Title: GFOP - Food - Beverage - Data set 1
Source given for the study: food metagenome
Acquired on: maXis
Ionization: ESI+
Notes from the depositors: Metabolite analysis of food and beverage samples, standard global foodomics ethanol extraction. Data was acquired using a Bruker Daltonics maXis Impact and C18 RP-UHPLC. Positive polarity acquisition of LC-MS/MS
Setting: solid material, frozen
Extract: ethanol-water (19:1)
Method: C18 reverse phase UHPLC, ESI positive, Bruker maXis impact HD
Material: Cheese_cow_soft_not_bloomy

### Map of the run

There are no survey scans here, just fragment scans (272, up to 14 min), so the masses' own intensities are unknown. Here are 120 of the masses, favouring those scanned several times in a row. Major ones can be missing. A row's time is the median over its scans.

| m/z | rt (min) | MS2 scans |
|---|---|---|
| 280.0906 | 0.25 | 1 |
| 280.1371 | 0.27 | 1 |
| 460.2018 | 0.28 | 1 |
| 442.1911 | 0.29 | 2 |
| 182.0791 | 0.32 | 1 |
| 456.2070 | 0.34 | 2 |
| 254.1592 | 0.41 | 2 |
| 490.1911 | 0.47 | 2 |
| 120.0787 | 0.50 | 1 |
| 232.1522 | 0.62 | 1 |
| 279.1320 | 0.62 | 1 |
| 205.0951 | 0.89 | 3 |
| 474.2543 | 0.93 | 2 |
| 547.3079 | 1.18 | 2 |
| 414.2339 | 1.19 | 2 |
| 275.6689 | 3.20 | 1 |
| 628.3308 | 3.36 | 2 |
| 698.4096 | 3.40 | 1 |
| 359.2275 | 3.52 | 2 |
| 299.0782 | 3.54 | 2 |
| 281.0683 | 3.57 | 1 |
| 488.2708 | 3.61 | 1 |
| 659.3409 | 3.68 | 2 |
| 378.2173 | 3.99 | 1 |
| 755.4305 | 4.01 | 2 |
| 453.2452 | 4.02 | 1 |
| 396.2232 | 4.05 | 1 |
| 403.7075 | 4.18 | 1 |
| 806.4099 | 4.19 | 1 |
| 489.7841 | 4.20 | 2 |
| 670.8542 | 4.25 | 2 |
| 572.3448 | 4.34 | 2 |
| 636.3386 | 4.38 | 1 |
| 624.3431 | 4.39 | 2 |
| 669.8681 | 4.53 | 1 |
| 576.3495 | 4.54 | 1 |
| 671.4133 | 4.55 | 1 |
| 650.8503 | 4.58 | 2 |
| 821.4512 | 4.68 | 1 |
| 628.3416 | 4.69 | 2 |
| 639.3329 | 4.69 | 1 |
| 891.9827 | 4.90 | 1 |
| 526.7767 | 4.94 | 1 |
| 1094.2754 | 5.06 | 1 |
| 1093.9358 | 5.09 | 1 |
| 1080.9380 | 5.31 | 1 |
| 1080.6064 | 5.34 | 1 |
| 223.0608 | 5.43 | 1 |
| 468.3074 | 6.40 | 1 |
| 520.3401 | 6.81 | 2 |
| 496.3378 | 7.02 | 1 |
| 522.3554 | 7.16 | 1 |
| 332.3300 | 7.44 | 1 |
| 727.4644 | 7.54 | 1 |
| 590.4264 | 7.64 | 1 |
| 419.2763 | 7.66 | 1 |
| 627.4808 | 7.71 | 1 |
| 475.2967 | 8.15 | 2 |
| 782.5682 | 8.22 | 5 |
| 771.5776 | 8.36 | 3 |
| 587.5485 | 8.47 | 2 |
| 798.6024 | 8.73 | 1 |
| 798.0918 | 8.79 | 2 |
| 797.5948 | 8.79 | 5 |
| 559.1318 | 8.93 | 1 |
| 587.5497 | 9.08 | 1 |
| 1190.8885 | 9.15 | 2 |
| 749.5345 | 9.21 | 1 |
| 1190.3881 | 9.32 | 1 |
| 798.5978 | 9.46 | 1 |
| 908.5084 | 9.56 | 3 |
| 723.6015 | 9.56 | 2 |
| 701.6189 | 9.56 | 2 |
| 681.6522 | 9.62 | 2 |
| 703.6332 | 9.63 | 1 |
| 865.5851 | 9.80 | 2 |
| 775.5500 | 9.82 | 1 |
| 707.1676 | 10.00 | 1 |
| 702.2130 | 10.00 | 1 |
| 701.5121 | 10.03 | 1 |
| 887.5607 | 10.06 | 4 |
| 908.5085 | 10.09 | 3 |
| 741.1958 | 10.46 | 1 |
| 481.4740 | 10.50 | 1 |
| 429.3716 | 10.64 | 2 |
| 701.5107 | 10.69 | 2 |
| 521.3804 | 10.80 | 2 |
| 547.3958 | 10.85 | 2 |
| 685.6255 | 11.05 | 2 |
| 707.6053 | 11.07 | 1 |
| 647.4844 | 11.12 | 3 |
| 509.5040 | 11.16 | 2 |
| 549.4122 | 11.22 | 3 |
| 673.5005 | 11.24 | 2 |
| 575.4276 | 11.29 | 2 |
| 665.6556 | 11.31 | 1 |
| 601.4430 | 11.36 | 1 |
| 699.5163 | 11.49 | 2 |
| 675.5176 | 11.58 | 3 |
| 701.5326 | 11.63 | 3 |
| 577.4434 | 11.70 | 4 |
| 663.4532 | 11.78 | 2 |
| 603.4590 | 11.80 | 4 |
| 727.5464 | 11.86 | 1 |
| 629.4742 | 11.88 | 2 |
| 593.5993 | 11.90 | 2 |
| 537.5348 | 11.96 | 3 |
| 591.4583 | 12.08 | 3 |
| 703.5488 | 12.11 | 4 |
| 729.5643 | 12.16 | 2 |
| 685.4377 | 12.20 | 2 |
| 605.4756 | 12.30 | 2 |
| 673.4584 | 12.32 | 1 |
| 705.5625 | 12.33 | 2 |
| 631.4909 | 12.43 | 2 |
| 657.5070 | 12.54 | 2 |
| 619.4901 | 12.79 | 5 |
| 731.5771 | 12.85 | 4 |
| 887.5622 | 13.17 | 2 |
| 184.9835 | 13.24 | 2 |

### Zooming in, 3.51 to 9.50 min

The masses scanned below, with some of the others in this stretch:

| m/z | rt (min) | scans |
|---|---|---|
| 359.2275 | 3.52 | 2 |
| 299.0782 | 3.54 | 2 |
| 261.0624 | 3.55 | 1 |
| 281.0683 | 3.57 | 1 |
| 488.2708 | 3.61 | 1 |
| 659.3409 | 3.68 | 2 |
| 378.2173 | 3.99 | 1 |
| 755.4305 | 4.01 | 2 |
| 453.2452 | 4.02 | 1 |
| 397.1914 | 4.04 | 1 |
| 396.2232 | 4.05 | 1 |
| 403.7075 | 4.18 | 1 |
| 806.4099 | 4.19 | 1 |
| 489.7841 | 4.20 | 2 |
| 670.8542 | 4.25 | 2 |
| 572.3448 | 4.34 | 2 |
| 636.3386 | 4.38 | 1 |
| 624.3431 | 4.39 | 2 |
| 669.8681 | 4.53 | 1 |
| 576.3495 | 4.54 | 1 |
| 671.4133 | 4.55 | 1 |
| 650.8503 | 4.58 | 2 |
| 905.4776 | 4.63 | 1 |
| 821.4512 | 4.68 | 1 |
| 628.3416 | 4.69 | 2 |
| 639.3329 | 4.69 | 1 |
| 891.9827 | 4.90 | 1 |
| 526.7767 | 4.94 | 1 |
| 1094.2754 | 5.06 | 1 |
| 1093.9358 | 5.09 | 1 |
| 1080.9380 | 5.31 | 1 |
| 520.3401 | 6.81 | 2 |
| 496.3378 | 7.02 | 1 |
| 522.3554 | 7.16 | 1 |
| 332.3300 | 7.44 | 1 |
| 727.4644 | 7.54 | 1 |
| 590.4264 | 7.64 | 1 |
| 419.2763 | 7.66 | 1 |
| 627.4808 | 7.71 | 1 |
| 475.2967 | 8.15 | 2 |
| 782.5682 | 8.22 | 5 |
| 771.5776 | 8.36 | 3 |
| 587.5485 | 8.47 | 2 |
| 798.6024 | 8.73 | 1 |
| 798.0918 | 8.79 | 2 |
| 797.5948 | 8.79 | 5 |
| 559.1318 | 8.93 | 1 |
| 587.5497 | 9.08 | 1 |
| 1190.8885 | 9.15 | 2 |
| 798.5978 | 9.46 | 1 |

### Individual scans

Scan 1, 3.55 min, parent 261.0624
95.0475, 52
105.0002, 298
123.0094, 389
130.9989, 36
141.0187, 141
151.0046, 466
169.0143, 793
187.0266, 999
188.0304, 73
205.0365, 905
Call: Reads as calcium adduct ion (CaC9H17O6+). Estimated probability 0.76.

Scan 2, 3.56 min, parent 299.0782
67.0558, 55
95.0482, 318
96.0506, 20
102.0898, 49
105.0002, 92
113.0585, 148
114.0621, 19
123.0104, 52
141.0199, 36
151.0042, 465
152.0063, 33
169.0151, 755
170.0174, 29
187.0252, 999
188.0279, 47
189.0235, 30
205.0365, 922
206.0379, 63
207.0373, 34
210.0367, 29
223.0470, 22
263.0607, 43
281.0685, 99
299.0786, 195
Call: Reads as calcium adduct ion (CaC12H19O6+). Estimated probability 0.54.

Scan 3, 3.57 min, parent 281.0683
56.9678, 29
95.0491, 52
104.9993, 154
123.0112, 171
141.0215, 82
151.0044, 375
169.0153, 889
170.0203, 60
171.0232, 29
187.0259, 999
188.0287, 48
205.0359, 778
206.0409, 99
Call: Reads as calcium adduct ion (CaC12H17O5+). Estimated probability 0.72.

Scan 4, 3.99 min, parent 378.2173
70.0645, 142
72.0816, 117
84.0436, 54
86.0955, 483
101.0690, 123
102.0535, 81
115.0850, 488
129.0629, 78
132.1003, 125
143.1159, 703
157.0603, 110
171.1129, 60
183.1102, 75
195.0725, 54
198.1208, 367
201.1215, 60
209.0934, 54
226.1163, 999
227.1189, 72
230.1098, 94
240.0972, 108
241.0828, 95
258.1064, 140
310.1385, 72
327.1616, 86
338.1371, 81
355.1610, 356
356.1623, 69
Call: By mass alone: 157.0603 C6H9N2O3+, 86.0955 C5H12N+, 84.0436 C4H6NO+, 72.0816 C4H10N+, 70.0645 C4H8N+. Commonly read as 86.0955 (leucine or isoleucine immonium), though other structures fit.

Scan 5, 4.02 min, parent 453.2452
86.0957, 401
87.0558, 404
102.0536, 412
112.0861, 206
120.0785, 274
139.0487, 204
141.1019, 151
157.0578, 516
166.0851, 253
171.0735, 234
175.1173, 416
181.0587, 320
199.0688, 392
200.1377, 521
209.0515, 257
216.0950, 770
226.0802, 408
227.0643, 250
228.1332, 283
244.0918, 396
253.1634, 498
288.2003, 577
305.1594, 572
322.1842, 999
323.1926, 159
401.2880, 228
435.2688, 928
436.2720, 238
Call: By mass alone: 112.0861 C5H10N3+, 87.0558 C3H7N2O+, 86.0957 C5H12N+. Commonly read as 86.0957 (leucine or isoleucine immonium), though other structures fit.

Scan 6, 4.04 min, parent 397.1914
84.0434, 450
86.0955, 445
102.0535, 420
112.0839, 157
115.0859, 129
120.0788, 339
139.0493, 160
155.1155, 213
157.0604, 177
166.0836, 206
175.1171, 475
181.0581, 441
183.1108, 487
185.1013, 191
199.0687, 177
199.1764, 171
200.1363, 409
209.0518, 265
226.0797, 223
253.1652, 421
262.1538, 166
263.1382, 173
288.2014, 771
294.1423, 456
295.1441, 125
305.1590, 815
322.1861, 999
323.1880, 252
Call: By mass alone: 157.0604 C6H9N2O3+, 115.0859 C5H11N2O+, 86.0955 C5H12N+. Commonly read as 86.0955 (leucine or isoleucine immonium), though other structures fit.

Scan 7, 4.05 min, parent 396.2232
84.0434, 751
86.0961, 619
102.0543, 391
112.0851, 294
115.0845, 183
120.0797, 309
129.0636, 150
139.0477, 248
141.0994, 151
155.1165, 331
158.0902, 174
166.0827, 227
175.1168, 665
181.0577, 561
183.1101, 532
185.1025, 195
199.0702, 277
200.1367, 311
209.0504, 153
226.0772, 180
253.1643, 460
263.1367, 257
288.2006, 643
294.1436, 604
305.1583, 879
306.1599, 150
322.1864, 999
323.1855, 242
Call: Neutral losses: C3H9NO2 to 305.1583. By mass alone: 102.0543 C4H8NO2+, 86.0961 C5H12N+. Commonly read as 86.0961 (leucine or isoleucine immonium), though other structures fit.

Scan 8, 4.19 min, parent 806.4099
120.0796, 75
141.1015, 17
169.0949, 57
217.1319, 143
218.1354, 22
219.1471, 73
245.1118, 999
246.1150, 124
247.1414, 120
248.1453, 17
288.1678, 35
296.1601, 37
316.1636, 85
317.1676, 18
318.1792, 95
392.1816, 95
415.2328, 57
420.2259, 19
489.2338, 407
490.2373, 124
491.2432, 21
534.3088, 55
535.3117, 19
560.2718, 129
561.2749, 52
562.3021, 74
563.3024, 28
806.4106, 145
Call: Tentatively CC(NC(=O)C(NC(=O)C(N)Cc1ccccc1)C(C)C)C(=O)N1CCCC1C(=O)NC(Cc1ccccc1)C(=O)N1CCCC1C(=O)NC(CCC(=O)O)C(=O)O or a related isomer (C41H55N7O10, [M+H]+). Estimated probability 0.60. Likely class: Carboxylic acids and derivatives.
Assigned peaks:
489.2338 C24H33N4O7+
806.4106 precursor

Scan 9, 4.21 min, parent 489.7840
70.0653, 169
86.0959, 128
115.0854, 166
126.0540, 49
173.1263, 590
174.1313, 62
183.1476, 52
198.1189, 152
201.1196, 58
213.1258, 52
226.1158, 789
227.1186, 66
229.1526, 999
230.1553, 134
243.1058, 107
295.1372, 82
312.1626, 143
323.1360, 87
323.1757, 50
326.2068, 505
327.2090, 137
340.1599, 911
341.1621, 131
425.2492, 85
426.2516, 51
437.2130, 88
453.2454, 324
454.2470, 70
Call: By mass alone: 86.0959 C5H12N+, 70.0653 C4H8N+. Commonly read as 70.0653 (proline immonium), though other structures fit.

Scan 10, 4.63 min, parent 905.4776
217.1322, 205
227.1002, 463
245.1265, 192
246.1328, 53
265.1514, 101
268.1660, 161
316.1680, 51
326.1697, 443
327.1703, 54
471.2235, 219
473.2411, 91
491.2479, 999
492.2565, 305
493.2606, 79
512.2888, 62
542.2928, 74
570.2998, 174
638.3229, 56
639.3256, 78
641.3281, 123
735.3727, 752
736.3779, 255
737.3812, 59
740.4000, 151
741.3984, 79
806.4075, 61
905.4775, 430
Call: Likely CC(NC(=O)C(N)C(C)C)C(=O)N1CCCC1C(=O)NC(Cc1ccccc1)C(=O)N1CCCC1C(=O)NC(CCC(=O)O)C(=O)NC(C(=O)NC(Cc1ccccc1)C(=O)O)C(C)C or a close isomer (C46H64N8O11, [M+H]+). Estimated probability 0.78.
Assigned peaks:
245.1265 C10H13N8+
268.1660 C13H22N3O3+
806.4075 C41H56N7O10+
905.4775 precursor

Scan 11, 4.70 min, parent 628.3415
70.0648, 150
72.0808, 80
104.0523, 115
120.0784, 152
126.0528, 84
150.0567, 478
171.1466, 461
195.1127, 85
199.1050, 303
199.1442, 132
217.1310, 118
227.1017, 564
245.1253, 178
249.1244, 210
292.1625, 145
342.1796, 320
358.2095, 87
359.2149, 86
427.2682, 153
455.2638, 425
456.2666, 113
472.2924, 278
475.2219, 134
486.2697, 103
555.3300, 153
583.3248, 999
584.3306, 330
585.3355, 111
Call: By mass alone: 72.0808 C4H10N+, 70.0648 C4H8N+. Commonly read as 70.0648 (proline immonium), though other structures fit.

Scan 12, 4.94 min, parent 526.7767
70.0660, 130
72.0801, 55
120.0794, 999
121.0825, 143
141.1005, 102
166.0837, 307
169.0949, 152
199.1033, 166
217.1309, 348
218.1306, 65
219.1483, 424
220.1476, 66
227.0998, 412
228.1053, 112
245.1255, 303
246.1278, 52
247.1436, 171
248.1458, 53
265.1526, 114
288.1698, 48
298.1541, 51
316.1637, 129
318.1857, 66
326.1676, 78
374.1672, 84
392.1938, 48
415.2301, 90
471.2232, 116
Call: By mass alone: 72.0801 C4H10N+, 70.0660 C4H8N+.

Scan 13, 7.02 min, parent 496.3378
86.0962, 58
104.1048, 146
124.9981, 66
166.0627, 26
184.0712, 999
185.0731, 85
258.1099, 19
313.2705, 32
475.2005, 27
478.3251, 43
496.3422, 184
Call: The ion is C24H51NO7P+. This scan alone may not settle the call.

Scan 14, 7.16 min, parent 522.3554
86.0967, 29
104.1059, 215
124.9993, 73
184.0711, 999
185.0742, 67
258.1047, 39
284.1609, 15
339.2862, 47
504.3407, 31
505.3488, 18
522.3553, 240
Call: The ion is C26H53NO7P+. This scan alone may not settle the call.

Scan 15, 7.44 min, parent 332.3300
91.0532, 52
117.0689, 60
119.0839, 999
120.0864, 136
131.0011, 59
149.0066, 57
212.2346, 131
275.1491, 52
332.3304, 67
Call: Ion formula probably C23H42N+. This scan alone may not settle the call. Much of the strong signal is not assigned to this ion.

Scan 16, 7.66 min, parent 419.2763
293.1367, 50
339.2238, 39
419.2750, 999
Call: Likely formula C23H40O5 ([M+Na]+, ion C23H40NaO5+). This ion alone may not settle the call. Estimated probability 0.90.
Assigned peaks:
293.1367 C14H22NaO5+
419.2750 precursor

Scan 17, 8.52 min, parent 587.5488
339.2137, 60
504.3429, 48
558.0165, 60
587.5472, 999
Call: The ion is C36H72N2NaO2+. This ion alone may not settle the call.

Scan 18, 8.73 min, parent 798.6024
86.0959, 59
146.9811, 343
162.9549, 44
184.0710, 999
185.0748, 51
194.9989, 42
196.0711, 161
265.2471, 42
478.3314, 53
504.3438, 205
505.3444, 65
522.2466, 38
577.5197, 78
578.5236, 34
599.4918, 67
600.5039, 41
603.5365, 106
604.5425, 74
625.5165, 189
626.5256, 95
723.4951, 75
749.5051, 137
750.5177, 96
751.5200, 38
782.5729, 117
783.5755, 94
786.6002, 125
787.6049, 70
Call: Ion formula probably C45H85NO8P+.

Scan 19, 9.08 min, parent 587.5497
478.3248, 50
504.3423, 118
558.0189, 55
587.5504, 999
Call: The ion is C36H72N2NaO2+. This ion alone may not settle the call.

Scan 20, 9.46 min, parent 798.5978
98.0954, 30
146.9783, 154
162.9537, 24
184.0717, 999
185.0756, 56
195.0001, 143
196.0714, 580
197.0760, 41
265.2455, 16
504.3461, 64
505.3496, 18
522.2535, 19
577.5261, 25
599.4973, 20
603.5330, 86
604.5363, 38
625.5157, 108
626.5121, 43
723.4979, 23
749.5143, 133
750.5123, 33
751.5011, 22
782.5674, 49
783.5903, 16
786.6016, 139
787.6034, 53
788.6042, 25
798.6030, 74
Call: Ion formula probably C45H85NO8P+.

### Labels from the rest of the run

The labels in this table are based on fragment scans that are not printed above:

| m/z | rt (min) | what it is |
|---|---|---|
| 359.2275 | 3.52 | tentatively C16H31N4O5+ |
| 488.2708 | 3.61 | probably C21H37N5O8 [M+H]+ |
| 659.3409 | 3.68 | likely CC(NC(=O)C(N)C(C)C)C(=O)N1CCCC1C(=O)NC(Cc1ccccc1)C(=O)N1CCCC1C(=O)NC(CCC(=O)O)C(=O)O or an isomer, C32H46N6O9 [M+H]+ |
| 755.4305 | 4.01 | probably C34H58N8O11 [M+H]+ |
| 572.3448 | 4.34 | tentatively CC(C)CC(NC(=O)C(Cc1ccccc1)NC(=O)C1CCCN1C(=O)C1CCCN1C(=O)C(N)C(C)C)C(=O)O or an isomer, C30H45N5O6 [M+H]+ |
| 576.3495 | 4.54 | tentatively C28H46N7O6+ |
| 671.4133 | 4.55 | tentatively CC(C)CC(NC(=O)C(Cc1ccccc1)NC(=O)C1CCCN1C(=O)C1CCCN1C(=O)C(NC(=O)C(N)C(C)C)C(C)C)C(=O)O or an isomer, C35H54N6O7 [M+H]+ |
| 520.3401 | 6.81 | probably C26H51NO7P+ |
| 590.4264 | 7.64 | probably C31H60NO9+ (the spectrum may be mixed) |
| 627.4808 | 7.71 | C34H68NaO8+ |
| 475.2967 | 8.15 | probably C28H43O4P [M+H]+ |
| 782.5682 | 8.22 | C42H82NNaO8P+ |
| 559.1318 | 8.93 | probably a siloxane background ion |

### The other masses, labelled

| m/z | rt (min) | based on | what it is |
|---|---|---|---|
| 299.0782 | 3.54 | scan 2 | probably a calcium adduct ion |
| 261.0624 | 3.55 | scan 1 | probably a calcium adduct ion |
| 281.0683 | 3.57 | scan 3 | probably a calcium adduct ion |
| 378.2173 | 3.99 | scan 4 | no label |
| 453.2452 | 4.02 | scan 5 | no label |
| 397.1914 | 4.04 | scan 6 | no label |
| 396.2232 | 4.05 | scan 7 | no label |
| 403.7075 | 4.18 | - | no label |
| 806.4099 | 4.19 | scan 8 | tentatively CC(NC(=O)C(NC(=O)C(N)Cc1ccccc1)C(C)C)C(=O)N1CCCC1C(=O)NC(Cc1ccccc1)C(=O)N1CCCC1C(=O)NC(CCC(=O)O)C(=O)O or an isomer, C41H55N7O10 [M+H]+ |
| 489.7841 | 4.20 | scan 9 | no label |
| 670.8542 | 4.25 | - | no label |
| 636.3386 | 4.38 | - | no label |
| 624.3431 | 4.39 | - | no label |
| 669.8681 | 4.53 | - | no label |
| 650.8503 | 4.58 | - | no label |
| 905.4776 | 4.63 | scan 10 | likely CC(NC(=O)C(N)C(C)C)C(=O)N1CCCC1C(=O)NC(Cc1ccccc1)C(=O)N1CCCC1C(=O)NC(CCC(=O)O)C(=O)NC(C(=O)NC(Cc1ccccc1)C(=O)O)C(C)C or an isomer, C46H64N8O11 [M+H]+ |
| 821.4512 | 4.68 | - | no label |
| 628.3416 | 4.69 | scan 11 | no label |
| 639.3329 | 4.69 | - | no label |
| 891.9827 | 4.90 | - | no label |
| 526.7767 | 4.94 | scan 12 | no label |
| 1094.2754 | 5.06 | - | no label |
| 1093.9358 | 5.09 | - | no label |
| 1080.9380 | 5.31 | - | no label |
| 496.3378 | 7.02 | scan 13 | probably C24H51NO7P+ |
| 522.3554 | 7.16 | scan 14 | probably C26H53NO7P+ |
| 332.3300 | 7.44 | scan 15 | tentatively C23H42N+ (the spectrum may be mixed) |
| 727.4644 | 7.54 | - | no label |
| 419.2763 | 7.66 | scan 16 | probably C23H40O5 [M+Na]+ |
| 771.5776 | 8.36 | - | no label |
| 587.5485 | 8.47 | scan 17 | probably C36H72N2NaO2+ |
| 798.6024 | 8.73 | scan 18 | tentatively C45H85NO8P+ |
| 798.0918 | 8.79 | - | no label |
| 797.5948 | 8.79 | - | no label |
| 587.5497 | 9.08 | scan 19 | probably C36H72N2NaO2+ |
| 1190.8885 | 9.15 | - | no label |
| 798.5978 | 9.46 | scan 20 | tentatively C45H85NO8P+ |